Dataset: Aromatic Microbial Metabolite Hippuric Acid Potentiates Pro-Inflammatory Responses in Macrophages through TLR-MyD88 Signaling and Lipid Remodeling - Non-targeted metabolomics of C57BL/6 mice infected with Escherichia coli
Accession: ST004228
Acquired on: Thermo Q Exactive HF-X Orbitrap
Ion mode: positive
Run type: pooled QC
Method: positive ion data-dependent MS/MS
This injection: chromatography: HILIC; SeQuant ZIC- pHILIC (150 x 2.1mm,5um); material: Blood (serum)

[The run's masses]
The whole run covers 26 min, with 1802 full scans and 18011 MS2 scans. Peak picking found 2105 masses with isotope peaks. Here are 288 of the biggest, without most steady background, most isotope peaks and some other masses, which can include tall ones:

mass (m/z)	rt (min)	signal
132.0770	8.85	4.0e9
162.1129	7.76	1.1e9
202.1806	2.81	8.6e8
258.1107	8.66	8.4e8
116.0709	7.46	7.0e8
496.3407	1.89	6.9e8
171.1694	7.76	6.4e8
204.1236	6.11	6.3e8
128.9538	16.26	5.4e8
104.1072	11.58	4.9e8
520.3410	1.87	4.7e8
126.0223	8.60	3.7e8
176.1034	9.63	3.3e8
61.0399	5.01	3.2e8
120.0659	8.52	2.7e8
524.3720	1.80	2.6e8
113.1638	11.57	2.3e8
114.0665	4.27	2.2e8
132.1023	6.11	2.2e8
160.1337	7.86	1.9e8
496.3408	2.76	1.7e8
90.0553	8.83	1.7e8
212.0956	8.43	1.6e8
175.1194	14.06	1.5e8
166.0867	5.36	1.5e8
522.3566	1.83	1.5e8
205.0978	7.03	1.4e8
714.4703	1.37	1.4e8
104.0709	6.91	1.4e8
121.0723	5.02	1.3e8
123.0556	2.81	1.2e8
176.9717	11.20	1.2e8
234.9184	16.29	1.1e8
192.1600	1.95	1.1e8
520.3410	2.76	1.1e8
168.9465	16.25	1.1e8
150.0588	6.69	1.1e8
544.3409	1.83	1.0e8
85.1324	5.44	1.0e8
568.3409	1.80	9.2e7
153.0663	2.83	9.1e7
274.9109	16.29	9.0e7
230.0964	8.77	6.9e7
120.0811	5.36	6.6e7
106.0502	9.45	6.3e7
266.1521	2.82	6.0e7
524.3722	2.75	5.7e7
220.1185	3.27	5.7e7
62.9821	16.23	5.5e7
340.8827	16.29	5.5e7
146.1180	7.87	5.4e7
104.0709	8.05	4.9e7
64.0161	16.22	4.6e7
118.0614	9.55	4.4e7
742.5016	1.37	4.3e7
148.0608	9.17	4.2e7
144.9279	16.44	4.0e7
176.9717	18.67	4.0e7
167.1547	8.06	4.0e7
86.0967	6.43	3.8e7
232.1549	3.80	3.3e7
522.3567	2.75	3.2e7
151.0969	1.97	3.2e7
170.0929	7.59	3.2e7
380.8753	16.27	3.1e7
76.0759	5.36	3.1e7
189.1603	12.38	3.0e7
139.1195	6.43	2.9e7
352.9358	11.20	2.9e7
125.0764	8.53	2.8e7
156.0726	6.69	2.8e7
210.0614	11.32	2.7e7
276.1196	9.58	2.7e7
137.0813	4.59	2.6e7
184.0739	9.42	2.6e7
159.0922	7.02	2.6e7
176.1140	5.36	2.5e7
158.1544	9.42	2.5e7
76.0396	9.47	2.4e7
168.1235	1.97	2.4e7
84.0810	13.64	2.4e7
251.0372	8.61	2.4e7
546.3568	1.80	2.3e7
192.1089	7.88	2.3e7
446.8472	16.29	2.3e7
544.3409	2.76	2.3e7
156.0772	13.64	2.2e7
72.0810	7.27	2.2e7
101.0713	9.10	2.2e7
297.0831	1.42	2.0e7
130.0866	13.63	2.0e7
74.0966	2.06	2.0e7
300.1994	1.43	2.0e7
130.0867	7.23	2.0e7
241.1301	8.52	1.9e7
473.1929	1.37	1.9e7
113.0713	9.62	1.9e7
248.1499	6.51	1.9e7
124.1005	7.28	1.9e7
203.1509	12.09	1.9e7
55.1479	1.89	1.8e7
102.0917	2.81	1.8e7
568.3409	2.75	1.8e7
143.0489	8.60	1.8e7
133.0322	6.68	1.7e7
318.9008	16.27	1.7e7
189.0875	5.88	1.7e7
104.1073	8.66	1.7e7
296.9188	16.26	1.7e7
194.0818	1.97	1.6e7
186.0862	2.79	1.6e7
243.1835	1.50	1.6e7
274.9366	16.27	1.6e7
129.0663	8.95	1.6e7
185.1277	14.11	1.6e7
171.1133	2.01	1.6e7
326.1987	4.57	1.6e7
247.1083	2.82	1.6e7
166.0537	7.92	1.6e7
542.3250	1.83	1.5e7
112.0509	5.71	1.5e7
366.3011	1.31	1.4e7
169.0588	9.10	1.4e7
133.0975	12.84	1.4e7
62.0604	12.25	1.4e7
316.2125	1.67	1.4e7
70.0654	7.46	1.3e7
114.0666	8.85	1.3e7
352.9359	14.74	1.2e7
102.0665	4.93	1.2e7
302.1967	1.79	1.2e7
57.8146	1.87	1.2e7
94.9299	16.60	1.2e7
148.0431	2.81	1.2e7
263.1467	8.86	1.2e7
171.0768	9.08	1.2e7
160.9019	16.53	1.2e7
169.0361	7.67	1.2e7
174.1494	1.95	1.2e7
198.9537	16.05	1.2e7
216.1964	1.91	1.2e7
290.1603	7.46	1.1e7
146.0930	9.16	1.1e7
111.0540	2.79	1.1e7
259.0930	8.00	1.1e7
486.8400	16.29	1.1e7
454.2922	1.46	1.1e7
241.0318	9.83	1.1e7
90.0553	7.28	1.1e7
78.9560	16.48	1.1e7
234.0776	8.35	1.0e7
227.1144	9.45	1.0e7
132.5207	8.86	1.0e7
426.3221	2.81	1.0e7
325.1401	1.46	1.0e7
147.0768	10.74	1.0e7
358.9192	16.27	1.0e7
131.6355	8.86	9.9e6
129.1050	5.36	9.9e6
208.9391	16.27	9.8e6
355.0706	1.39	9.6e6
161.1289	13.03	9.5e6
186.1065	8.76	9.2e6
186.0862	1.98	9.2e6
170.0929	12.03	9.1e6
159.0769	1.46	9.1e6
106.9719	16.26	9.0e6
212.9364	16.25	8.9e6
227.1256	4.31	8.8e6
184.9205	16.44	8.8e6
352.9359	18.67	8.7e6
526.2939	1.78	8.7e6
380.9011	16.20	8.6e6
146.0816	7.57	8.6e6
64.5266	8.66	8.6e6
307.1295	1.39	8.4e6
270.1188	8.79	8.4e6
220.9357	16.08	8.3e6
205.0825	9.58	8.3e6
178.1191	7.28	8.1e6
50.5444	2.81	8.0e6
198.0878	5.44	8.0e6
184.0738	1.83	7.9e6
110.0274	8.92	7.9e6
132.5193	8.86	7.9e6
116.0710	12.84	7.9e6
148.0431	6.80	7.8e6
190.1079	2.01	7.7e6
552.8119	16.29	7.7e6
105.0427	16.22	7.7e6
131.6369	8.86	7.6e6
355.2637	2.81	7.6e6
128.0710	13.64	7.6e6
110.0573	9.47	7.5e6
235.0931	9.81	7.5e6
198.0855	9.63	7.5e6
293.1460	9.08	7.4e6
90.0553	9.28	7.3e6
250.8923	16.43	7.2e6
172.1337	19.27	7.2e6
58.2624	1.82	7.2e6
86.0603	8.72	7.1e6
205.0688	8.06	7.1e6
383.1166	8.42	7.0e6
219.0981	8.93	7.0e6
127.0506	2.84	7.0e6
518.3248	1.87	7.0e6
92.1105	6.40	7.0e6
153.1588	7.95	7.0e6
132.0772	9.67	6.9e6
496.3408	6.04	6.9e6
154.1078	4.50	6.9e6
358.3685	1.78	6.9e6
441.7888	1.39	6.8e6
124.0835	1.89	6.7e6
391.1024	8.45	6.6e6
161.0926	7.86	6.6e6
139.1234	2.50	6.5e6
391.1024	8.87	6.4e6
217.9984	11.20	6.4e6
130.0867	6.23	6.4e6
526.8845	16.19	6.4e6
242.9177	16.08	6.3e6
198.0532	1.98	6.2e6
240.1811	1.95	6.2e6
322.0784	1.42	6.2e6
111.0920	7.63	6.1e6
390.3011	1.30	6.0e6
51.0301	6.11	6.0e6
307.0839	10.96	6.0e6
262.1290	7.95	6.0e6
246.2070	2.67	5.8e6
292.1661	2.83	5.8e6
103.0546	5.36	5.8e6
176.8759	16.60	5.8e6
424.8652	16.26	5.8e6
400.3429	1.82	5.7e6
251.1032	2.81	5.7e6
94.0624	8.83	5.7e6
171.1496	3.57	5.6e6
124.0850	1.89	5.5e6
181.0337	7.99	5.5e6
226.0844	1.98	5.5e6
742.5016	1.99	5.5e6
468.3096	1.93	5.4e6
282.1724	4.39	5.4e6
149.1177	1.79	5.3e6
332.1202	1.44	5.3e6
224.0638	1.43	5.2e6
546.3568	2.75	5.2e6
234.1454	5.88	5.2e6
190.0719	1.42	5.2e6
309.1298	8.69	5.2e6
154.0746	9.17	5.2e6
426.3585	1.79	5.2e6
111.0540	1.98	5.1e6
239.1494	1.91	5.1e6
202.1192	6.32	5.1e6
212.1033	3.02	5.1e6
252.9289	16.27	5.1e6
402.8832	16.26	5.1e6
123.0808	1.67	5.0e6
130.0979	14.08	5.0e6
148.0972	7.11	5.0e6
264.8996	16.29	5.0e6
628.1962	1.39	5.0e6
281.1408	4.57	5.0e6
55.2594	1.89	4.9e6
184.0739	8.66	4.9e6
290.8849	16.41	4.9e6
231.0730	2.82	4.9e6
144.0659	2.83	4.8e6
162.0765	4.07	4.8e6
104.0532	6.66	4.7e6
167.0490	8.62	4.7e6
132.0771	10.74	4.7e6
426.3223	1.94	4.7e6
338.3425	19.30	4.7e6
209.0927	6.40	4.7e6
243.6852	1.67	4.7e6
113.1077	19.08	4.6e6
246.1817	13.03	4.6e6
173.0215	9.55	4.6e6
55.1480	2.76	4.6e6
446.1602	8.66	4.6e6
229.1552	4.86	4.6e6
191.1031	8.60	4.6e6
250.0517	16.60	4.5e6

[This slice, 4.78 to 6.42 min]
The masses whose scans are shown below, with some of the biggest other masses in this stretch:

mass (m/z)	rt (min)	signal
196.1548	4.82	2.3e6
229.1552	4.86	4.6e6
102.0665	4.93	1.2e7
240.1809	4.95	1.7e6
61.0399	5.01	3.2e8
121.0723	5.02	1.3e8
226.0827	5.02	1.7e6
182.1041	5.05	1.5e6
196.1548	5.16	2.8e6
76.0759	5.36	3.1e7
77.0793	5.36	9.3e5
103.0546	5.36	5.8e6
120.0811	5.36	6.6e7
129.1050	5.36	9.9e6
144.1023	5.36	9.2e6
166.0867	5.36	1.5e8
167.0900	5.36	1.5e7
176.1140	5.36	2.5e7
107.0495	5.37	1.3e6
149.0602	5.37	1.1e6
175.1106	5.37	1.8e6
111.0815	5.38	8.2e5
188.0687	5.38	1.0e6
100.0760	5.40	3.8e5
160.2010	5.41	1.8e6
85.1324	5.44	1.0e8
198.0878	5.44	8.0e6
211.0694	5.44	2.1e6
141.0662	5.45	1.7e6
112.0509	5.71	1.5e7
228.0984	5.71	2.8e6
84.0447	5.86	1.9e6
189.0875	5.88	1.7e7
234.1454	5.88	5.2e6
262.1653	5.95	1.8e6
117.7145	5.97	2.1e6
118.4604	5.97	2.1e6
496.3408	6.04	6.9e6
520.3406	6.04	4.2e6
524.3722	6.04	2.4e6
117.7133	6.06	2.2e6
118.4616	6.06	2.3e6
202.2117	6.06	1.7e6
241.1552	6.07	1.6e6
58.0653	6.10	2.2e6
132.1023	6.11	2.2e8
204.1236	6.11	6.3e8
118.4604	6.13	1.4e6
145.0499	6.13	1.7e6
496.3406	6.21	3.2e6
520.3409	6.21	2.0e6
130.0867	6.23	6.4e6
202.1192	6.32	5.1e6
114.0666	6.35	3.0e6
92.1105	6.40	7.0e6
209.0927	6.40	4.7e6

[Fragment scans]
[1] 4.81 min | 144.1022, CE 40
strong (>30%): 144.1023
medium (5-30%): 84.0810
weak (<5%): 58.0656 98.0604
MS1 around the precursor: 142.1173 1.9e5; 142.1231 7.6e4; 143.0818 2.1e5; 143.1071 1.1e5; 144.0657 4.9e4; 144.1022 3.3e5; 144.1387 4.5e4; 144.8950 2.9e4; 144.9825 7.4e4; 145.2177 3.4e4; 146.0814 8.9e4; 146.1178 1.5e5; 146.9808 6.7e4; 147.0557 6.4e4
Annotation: The ion is C7H14NO2+. Confidence 1.00.
Fragment ions: 144.1023 precursor | 98.0604 C5H8NO+ loss of C2H6O | 84.0810 C5H10N+ loss of C2H4O2 | 58.0656 C3H8N+ loss of C4H6O2

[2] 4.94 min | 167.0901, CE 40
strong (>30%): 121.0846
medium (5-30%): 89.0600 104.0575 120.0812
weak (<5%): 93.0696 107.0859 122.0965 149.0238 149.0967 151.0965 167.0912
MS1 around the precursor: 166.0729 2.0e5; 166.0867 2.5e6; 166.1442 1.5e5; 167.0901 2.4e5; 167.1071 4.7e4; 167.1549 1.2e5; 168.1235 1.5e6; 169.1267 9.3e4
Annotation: The ion is C9H12NO2+. What was isolated is the M+1 isotope of that ion.

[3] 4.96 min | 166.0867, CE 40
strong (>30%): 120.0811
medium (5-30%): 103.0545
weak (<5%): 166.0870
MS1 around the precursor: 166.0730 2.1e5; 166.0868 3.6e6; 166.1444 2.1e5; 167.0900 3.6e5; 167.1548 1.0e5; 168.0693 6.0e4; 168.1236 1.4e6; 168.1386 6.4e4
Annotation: [M+H]+ of Phenylalanine (C9H11NO2); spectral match. NC(Cc1ccccc1)C(=O)O.
Fragment ions: 166.0870 precursor | 120.0811 C8H10N+ loss of CH2O2 | 103.0545 C8H7+ loss of CH5NO2

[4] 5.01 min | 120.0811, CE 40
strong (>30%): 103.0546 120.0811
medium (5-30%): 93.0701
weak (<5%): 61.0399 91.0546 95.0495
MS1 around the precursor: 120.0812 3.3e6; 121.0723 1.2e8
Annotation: Elutes with scan 3, which has this ion among its fragments, so it may be a piece broken off in the ion source. Going by this scan only: The ion is C8H10N+. May be an in-source fragment. Confidence 1.00.
Fragment ions: 120.0811 precursor | 103.0546 C8H7+ loss of NH3 | 93.0701 C7H9+ loss of HCN | 91.0546 C7H7+ loss of CH3N

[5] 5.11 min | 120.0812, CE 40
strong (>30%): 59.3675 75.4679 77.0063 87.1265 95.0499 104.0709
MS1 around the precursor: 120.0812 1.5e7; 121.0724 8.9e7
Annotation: Comes out with scan 3, whose fragments include this mass, so it may be a piece broken off in the ion source. Going by this scan only: The ion is C8H10N+. This scan alone may not settle the call. Some main peaks are unassigned, so the spectrum may be mixed.

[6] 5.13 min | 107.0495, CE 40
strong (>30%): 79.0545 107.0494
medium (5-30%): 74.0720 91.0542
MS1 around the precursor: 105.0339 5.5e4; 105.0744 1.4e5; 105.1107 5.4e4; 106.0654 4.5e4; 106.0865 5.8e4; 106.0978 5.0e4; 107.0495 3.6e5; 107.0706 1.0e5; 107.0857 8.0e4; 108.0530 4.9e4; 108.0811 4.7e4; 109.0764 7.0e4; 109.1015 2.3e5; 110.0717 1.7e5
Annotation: The ion is C7H7O+. Confidence 1.00.
Fragment ions: 107.0494 precursor | 79.0545 C6H7+ loss of CO

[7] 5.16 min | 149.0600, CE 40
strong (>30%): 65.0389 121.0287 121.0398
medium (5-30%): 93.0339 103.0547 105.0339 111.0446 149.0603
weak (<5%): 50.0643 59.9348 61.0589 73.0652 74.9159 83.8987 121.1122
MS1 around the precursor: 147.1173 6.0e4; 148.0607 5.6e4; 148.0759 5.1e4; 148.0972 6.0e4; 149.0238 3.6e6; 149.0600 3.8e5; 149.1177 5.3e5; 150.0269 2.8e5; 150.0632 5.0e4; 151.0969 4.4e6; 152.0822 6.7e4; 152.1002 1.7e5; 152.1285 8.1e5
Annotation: The ion is C9H9O2+. Confidence 1.00.
Fragment ions: 149.0603 precursor | 121.0287 C7H5O2+ loss of C2H4 | 111.0446 C6H7O2+ loss of C3H2 | 105.0339 C7H5O+ loss of C2H4O | 103.0547 C8H7+ loss of CH2O2 | 93.0339 C6H5O+ loss of C3H4O | 65.0389 C5H5+ loss of C4H4O2
Candidates for C9H10O3 [M+H-H2O]+, with the chance of each: Ethyl salicylate, CCOC(=O)c1ccccc1O, p=0.19 | 2-Ethoxybenzoic acid, CCOc1ccccc1C(=O)O, p=0.03 | not listed, p=0.78

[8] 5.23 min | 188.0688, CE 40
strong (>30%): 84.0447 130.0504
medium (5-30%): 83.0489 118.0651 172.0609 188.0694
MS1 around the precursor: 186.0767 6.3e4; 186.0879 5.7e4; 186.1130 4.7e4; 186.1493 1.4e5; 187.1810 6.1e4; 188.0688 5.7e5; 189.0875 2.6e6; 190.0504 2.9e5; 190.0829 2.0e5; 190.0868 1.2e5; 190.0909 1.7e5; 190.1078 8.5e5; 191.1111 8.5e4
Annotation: This mass peaks at the same time as that of scan 3, and together they fit one molecule, C9H11NO2, as [M+H]+ there and [M+Na]+ here. That would make the ion C9H11NNaO2+.

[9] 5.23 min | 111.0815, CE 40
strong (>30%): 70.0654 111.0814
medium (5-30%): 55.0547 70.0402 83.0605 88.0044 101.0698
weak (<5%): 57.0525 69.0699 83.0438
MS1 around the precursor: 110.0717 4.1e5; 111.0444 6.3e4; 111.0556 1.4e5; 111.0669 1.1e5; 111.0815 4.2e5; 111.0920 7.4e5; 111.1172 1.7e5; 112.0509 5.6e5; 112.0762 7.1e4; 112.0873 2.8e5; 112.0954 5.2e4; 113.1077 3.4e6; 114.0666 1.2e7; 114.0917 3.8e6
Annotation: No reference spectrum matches. Formula: undetermined. Low-mass fragments fit 69.0699 C5H9+, 55.0547 C4H7+. The spectrum may be mixed.

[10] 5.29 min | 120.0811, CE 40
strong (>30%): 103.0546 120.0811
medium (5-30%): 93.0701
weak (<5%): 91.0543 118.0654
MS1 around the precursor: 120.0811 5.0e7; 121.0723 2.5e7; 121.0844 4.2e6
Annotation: This mass peaks at the same time as that of scan 3, which has this ion among its fragments, so it may be a piece broken off in the ion source. Without that clue: The ion is C8H10N+. May be an in-source fragment. Confidence 1.00.
Fragment ions: 120.0811 precursor | 103.0546 C8H7+ loss of NH3 | 93.0701 C7H9+ loss of HCN | 91.0543 C7H7+ loss of CH3N

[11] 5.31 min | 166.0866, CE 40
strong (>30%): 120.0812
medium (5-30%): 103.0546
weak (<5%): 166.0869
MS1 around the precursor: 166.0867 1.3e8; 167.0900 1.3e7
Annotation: Neutral formula C9H11NO2 ([M+H]+); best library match Phenylalanine, SMILES NC(Cc1ccccc1)C(=O)O.
Fragment ions: 166.0869 precursor | 120.0812 C8H10N+ loss of CH2O2 | 103.0546 C8H7+ loss of CH5NO2

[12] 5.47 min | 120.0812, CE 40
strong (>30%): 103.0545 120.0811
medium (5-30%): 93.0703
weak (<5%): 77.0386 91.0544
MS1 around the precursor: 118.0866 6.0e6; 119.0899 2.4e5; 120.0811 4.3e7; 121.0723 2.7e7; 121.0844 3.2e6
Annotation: This mass peaks at the same time as that of scan 3, whose fragments include this mass, so it may be a piece broken off in the ion source. Without that clue: The ion is C8H10N+. May be an in-source fragment. Confidence 1.00.
Fragment ions: 120.0811 precursor | 103.0545 C8H7+ loss of NH3 | 93.0703 C7H9+ loss of HCN | 91.0544 C7H7+ loss of CH3N | 77.0386 C6H5+ loss of C2H5N

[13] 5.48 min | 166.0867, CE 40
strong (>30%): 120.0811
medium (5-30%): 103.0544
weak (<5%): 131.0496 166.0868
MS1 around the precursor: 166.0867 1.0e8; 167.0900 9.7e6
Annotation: The ion is C9H12NO2+. Confidence 1.00.
Fragment ions: 166.0868 precursor | 120.0811 C8H10N+ loss of CH2O2 | 103.0544 C8H7+ loss of CH5NO2

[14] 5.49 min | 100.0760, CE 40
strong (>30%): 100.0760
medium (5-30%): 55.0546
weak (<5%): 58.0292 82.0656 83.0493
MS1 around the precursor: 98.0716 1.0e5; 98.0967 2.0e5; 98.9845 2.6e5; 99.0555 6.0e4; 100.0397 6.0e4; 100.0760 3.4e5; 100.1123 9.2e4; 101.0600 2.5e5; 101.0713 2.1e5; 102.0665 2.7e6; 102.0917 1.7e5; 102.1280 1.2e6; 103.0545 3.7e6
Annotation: The ion is C5H10NO+. May be an in-source fragment. Confidence 1.00.
Fragment ions: 100.0760 precursor | 83.0493 C5H7O+ loss of NH3 | 82.0656 C5H8N+ loss of H2O | 58.0292 C2H4NO+ loss of C3H6 | 55.0546 C4H7+ loss of CH3NO

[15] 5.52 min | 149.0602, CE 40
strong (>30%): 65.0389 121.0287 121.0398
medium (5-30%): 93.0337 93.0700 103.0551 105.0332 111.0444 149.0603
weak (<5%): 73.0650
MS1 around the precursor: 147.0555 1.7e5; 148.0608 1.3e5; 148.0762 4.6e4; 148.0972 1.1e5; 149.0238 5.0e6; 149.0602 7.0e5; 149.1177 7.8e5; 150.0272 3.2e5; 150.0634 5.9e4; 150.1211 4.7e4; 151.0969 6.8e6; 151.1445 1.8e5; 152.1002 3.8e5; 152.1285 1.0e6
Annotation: The ion is C9H9O2+. Confidence 1.00.
Fragment ions: 149.0603 precursor | 121.0287 C7H5O2+ loss of C2H4 | 111.0444 C6H7O2+ loss of C3H2 | 105.0332 C7H5O+ loss of C2H4O | 103.0551 C8H7+ loss of CH2O2 | 93.0700 C7H9+ loss of C2O2 | 93.0337 C6H5O+ loss of C3H4O | 65.0389 C5H5+ loss of C4H4O2
Candidates for C9H10O3 [M+H-H2O]+, with the chance of each: Ethyl salicylate, CCOC(=O)c1ccccc1O, p=0.19 | 2-Ethoxybenzoic acid, CCOc1ccccc1C(=O)O, p=0.03 | not listed, p=0.78

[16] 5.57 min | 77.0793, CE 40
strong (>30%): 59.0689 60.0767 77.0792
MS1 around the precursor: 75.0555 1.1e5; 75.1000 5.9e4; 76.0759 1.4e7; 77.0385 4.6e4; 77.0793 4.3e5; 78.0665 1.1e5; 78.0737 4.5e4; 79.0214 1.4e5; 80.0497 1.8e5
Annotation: The ion is C3H10NO+. What was isolated is the M+1 isotope of that ion.

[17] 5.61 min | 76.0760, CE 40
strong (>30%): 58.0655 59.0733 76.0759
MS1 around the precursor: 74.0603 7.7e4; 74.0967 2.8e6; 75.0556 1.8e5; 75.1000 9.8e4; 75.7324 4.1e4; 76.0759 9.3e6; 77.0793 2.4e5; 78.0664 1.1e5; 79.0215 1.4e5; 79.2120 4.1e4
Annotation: Likely Trimethylamine N-oxide, C[N+](C)(C)[O-] (C3H9NO, [M+H]+). Confidence 0.90.
Fragment ions: 76.0759 precursor | 58.0655 C3H8N+ loss of H2O
Candidates for C3H9NO [M+H]+, with the chance of each: Trimethylamine N-oxide, C[N+](C)(C)[O-], p=0.90 | not listed, p=0.10

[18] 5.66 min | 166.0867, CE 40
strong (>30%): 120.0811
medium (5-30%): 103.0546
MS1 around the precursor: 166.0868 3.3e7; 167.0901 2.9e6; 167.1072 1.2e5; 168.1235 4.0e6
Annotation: The ion is C9H12NO2+. Confidence 1.00.
Fragment ions: 120.0811 C8H10N+ loss of CH2O2 | 103.0546 C8H7+ loss of CH5NO2

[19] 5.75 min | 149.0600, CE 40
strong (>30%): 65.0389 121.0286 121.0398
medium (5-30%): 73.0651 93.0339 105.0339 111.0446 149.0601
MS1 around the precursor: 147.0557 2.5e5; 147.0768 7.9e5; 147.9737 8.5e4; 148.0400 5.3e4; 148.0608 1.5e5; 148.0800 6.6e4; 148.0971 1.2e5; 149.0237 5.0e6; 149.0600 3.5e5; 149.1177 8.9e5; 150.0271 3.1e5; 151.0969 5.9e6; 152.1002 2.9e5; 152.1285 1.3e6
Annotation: The ion is C9H9O2+. Confidence 1.00.
Fragment ions: 149.0601 precursor | 121.0286 C7H5O2+ loss of C2H4 | 111.0446 C6H7O2+ loss of C3H2 | 105.0339 C7H5O+ loss of C2H4O | 93.0339 C6H5O+ loss of C3H4O | 65.0389 C5H5+ loss of C4H4O2
Candidates for C9H10O3 [M+H-H2O]+, with the chance of each: Ethyl salicylate, CCOC(=O)c1ccccc1O, p=0.20 | 2-Ethoxybenzoic acid, CCOc1ccccc1C(=O)O, p=0.03 | not listed, p=0.77

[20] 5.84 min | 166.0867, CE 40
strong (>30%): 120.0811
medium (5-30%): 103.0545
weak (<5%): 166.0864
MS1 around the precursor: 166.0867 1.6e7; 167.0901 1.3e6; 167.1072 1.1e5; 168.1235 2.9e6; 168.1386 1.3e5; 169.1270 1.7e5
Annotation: C9H11NO2, seen as [M+H]+. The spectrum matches Phenylalanine, NC(Cc1ccccc1)C(=O)O (MSI level 2).
Fragment ions: 166.0864 precursor | 120.0811 C8H10N+ loss of CH2O2 | 103.0545 C8H7+ loss of CH5NO2

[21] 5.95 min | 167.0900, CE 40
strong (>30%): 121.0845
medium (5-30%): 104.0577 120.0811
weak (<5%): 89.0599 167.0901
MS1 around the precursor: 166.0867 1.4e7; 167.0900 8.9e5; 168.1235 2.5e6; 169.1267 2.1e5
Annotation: The ion is C9H12NO2+. What was isolated is the M+1 isotope of that ion.

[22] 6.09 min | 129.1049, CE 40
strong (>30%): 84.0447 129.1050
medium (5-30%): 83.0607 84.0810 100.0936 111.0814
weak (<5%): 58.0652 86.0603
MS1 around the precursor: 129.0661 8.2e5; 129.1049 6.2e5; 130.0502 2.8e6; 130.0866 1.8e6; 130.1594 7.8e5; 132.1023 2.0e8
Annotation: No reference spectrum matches. Formula: undetermined. The spectrum may be mixed.

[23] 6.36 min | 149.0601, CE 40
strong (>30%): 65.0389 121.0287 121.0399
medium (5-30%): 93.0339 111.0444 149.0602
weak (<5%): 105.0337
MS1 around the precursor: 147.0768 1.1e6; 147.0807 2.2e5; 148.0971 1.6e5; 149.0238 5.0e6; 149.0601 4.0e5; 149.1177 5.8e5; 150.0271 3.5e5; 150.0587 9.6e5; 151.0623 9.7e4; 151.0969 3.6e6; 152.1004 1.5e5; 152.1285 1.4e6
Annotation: The ion is C9H9O2+. Confidence 1.00.
Fragment ions: 149.0602 precursor | 121.0287 C7H5O2+ loss of C2H4 | 111.0444 C6H7O2+ loss of C3H2 | 93.0339 C6H5O+ loss of C3H4O | 65.0389 C5H5+ loss of C4H4O2
Candidates for C9H10O3 [M+H-H2O]+, with the chance of each: Ethyl salicylate, CCOC(=O)c1ccccc1O, p=0.20 | 2-Ethoxybenzoic acid, CCOc1ccccc1C(=O)O, p=0.03 | not listed, p=0.77

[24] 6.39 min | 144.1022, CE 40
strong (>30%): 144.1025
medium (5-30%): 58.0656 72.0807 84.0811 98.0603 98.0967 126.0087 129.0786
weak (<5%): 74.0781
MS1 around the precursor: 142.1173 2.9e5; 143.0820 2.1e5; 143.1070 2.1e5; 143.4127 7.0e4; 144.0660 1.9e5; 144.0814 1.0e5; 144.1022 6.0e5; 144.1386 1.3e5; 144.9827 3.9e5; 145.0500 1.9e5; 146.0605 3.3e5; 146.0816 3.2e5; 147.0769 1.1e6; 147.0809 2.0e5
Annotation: The ion is C7H14NO2+. Confidence 0.98.
Fragment ions: 144.1025 precursor | 98.0967 C6H12N+ loss of CH2O2 | 98.0603 C5H8NO+ loss of C2H6O | 84.0811 C5H10N+ loss of C2H4O2 | 72.0807 C4H10N+ loss of C3H4O2 | 58.0656 C3H8N+ loss of C4H6O2

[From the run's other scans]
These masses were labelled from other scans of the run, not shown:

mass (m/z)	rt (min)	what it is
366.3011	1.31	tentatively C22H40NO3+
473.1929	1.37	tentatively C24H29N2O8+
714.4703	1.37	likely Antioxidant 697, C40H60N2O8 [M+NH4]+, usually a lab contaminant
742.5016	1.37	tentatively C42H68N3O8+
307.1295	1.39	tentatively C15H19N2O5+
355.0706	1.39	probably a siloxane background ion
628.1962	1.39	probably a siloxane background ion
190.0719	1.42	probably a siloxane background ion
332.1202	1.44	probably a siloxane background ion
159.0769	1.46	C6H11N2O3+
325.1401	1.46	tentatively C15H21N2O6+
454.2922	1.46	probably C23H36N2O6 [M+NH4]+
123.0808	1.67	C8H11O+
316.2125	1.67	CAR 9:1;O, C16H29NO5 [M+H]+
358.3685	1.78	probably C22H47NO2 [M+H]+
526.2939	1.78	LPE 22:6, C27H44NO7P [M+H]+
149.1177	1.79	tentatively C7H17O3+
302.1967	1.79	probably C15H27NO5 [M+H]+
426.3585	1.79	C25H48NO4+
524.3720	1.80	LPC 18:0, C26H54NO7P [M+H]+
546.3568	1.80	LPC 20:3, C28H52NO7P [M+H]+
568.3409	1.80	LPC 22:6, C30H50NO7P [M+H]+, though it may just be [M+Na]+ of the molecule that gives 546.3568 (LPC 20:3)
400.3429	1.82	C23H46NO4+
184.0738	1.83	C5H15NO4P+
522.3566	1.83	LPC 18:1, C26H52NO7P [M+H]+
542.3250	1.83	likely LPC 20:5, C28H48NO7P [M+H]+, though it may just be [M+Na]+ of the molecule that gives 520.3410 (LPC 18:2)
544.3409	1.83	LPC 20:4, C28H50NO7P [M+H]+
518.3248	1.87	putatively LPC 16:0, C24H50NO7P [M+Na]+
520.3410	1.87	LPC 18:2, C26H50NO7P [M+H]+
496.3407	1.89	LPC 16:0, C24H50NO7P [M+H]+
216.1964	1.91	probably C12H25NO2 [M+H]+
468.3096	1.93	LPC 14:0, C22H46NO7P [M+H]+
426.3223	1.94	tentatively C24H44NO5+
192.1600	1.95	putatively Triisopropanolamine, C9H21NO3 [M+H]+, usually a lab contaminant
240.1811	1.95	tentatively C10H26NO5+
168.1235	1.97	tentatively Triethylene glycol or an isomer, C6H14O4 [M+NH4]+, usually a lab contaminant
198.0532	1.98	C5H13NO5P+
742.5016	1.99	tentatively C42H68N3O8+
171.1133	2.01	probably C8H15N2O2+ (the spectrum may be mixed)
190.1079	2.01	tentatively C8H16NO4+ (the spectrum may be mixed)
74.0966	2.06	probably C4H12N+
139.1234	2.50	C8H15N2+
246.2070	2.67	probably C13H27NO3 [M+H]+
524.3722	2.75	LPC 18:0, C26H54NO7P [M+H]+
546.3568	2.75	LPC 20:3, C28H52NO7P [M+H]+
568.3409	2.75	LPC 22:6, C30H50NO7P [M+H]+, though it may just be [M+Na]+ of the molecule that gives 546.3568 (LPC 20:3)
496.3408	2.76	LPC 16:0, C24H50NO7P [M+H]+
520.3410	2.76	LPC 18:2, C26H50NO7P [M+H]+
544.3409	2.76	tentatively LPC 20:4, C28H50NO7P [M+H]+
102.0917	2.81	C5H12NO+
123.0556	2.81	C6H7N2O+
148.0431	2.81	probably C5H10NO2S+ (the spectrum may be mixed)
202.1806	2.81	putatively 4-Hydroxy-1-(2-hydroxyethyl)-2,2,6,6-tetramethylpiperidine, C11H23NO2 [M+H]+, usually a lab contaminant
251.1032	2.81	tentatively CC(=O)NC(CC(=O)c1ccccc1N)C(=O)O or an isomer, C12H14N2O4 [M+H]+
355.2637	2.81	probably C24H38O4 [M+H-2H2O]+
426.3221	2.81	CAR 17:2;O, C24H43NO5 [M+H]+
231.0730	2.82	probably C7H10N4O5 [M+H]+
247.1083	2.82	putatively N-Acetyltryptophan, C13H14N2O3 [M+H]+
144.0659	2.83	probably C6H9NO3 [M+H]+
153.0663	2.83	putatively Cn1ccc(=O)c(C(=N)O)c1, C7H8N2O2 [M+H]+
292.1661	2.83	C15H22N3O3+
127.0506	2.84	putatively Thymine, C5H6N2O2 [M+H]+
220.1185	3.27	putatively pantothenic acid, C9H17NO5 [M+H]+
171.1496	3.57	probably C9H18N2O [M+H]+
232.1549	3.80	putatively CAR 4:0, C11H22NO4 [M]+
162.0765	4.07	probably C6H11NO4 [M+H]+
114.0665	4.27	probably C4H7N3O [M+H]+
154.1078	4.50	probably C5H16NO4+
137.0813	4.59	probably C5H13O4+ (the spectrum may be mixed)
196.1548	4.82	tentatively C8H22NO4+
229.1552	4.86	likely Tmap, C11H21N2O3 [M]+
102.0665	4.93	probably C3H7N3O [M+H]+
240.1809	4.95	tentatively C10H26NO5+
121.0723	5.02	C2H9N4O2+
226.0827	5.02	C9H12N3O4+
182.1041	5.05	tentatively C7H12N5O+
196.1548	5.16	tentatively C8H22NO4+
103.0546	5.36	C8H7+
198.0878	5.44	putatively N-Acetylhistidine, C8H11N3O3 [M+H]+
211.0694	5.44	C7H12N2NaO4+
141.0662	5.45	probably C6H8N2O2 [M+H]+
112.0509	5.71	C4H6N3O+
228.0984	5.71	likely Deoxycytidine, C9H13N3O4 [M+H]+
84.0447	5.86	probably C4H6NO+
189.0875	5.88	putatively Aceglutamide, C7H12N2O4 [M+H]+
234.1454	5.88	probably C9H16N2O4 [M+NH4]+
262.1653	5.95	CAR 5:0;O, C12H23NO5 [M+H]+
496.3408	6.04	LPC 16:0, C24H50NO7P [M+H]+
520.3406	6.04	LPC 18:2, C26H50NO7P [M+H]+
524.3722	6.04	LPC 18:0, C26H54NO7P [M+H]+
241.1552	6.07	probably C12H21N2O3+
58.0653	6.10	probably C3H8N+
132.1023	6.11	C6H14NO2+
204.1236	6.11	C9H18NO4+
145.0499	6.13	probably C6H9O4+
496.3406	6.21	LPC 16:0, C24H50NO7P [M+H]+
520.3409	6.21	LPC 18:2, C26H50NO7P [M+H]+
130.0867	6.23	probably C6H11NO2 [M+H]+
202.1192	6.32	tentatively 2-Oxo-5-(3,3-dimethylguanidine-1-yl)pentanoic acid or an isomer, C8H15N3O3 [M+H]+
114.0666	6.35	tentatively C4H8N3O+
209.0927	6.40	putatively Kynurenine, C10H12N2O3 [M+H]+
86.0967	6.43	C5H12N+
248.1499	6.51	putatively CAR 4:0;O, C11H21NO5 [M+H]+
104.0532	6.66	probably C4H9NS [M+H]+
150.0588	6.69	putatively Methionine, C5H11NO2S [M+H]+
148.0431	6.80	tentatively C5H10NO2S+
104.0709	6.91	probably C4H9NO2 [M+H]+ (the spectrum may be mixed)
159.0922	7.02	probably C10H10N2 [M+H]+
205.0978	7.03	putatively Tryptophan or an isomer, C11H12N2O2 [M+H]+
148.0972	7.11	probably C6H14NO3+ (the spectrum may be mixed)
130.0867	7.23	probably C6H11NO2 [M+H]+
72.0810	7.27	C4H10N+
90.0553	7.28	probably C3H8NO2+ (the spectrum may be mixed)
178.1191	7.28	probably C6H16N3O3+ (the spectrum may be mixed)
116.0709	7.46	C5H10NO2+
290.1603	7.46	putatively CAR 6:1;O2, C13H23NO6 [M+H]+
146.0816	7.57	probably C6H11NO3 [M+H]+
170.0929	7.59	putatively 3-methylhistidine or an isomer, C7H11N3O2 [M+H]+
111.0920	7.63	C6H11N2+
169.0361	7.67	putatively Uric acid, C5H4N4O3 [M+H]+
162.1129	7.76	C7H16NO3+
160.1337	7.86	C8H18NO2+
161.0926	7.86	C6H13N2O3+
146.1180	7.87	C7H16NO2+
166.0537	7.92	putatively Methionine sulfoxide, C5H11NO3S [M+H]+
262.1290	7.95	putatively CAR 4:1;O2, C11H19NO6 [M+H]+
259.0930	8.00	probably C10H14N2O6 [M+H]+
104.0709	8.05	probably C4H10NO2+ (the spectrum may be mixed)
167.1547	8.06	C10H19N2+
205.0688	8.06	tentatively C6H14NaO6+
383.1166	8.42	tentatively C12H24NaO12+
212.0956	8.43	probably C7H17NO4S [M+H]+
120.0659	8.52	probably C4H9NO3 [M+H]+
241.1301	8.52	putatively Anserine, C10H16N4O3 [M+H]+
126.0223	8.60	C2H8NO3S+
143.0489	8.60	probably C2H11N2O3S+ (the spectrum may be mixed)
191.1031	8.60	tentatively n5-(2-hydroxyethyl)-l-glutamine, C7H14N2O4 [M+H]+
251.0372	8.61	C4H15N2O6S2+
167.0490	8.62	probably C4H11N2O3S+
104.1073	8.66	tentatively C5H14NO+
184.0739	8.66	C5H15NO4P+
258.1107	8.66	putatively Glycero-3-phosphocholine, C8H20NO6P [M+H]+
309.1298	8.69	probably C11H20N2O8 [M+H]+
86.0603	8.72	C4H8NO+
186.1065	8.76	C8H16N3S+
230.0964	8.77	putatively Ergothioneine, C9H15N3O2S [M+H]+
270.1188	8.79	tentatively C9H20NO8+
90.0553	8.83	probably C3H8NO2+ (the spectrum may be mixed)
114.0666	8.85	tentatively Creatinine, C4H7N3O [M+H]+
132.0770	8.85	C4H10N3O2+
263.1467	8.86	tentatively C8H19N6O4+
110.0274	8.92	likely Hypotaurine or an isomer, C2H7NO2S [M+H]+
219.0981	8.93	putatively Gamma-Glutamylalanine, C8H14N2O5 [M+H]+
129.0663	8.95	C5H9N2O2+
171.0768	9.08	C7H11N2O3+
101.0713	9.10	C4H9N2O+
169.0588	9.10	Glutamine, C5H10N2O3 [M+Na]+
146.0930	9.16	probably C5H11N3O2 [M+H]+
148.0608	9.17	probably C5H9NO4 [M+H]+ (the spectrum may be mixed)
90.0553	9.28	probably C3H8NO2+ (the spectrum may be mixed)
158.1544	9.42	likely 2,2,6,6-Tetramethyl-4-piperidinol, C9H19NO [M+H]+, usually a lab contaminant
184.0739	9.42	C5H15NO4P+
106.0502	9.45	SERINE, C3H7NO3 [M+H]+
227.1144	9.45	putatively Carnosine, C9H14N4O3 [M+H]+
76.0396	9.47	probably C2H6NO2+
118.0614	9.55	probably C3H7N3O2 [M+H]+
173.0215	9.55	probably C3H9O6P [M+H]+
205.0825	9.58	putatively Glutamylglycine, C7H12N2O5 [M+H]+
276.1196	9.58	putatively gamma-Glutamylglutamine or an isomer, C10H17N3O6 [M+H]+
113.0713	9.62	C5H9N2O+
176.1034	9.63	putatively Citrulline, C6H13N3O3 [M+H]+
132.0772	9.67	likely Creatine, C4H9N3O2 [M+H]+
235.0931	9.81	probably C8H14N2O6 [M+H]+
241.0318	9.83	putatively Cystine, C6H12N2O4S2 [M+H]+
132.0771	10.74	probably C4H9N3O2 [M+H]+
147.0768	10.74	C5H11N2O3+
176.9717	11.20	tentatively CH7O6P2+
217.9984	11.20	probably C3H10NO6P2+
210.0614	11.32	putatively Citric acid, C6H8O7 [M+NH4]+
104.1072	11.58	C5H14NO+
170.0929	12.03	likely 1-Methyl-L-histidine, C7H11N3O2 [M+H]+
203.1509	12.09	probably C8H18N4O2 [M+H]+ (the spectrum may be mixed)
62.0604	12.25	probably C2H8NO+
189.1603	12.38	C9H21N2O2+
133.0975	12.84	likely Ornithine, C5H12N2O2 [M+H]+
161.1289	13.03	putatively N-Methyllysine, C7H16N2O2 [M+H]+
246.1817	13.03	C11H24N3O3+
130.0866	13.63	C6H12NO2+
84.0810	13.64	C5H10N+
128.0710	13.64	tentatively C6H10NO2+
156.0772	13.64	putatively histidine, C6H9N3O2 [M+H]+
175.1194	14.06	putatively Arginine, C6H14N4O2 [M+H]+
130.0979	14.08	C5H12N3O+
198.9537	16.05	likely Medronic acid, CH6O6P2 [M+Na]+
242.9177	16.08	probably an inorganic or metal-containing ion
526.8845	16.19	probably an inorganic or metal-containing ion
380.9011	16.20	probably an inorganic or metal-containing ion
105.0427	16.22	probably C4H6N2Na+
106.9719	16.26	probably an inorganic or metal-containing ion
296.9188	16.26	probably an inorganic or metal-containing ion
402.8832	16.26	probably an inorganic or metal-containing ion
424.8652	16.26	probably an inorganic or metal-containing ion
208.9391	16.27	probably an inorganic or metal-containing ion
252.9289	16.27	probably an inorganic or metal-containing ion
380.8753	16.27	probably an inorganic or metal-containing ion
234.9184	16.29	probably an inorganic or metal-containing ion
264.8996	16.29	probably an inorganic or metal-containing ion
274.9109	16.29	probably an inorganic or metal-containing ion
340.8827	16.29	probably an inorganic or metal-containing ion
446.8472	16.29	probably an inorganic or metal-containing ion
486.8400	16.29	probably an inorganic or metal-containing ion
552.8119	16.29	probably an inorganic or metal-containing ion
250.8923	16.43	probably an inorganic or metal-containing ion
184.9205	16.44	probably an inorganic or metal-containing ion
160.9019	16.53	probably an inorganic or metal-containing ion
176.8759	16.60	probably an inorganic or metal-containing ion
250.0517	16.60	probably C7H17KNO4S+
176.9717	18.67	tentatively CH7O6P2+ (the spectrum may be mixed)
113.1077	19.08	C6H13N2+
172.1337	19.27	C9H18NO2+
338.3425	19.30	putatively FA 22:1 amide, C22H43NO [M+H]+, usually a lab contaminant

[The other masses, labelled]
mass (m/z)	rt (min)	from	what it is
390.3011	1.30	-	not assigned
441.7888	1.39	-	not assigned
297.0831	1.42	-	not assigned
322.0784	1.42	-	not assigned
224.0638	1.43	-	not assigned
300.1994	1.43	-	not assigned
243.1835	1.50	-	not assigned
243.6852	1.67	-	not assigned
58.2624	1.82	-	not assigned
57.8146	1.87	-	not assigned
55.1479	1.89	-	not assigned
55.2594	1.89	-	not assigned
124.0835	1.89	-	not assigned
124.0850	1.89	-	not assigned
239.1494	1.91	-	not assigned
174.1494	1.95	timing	probably [M+H-H2O]+ of the molecule that gives 192.1600 (putatively Triisopropanolamine), usually a lab contaminant
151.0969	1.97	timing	probably [M+H]+ of the molecule that gives 168.1235 (tentatively Triethylene glycol or an isomer), usually a lab contaminant
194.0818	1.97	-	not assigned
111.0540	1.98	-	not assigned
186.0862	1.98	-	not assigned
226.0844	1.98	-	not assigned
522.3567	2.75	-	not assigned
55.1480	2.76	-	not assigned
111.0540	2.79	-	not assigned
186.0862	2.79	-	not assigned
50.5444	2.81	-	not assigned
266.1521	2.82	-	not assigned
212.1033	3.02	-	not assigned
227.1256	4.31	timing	probably [2M+H]+ of the molecule that gives 114.0665 (C4H7N3O)
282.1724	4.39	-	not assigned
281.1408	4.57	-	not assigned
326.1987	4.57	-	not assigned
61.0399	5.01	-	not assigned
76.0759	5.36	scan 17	likely Trimethylamine N-oxide, C3H9NO [M+H]+
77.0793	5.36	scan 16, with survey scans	probably an isotope peak of 76.0759
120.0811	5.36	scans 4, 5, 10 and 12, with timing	C8H10N+, probably an in-source fragment of the molecule that gives 166.0867 (putatively Phenylalanine)
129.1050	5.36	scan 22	not assigned
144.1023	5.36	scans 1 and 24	C7H14NO2+
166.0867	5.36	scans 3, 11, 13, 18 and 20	putatively Phenylalanine, C9H11NO2 [M+H]+
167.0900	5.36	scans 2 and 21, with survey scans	probably an isotope peak of 166.0867
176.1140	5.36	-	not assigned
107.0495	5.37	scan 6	C7H7O+
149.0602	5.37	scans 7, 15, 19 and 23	C9H9O2+
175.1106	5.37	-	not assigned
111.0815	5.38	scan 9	not assigned
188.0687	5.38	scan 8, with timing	probably [M+Na]+ of the molecule that gives 166.0867 (putatively Phenylalanine)
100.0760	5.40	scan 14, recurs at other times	C5H10NO+ (perhaps background, or a peak's tail)
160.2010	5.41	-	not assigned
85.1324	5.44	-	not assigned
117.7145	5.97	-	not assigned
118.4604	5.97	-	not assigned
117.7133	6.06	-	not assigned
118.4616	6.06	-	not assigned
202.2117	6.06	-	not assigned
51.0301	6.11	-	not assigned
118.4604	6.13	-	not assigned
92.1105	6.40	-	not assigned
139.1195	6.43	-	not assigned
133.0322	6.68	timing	probably [M+H-NH3]+ of the molecule that gives 150.0588 (putatively Methionine)
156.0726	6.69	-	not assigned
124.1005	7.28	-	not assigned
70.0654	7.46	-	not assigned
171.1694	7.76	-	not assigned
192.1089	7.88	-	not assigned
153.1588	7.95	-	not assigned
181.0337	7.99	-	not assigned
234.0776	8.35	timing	probably [M+Na]+ of the molecule that gives 212.0956 (C7H17NO4S)
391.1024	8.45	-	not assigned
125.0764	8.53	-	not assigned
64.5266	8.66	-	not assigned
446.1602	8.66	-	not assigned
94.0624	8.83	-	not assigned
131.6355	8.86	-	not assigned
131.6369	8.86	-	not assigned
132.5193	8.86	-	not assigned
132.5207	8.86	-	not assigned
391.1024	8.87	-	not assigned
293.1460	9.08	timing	probably [2M+H]+ of the molecule that gives 169.0588 (Glutamine)
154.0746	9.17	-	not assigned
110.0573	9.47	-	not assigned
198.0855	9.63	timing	probably [M+Na]+ of the molecule that gives 176.1034 (putatively Citrulline)
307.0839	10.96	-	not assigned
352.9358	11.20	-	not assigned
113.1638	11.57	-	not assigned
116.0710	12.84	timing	probably [M+H-NH3]+ of the molecule that gives 133.0975 (likely Ornithine)
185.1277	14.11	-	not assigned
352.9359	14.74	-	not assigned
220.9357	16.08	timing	probably [M+2Na-H]+ of the molecule that gives 198.9537 (likely Medronic acid)
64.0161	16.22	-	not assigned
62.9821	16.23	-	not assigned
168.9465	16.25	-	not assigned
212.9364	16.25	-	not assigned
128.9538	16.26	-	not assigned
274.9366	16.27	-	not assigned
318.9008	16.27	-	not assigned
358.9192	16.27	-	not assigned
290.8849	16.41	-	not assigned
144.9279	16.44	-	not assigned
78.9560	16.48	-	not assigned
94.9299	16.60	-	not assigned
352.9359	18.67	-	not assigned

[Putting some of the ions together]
- At 1.95 min, 2 masses probably come from one molecule, putatively Triisopropanolamine (C9H21NO3), usually a lab contaminant: 192.1600 [M+H]+ and 174.1494 [M+H-H2O]+.
- At 1.97 min, 2 masses probably come from one molecule, tentatively Triethylene glycol or an isomer (C6H14O4), usually a lab contaminant: 168.1235 [M+NH4]+ and 151.0969 [M+H]+.
- At 4.27 min, 2 masses probably come from one molecule, C4H7N3O: 114.0665 [M+H]+ and 227.1256 [2M+H]+.
- At 5.36 min, 3 masses probably come from one molecule, putatively Phenylalanine (C9H11NO2): 166.0867 [M+H]+, 188.0687 [M+Na]+ and 120.0811 fragment.
- At 6.69 min, 2 masses probably come from one molecule, putatively Methionine (C5H11NO2S): 150.0588 [M+H]+ and 133.0322 [M+H-NH3]+.
- At 8.43 min, 2 masses probably come from one molecule, C7H17NO4S: 212.0956 [M+H]+ and 234.0776 [M+Na]+.
- At 9.10 min, 2 masses probably come from one molecule, Glutamine (C5H10N2O3): 169.0588 [M+Na]+ and 293.1460 [2M+H]+.
- At 9.63 min, 2 masses probably come from one molecule, putatively Citrulline (C6H13N3O3): 176.1034 [M+H]+ and 198.0855 [M+Na]+.
- At 12.84 min, 2 masses probably come from one molecule, likely Ornithine (C5H12N2O2): 133.0975 [M+H]+ and 116.0710 [M+H-NH3]+.
- At 16.05 min, 2 masses probably come from one molecule, likely Medronic acid (CH6O6P2): 198.9537 [M+Na]+ and 220.9357 [M+2Na-H]+.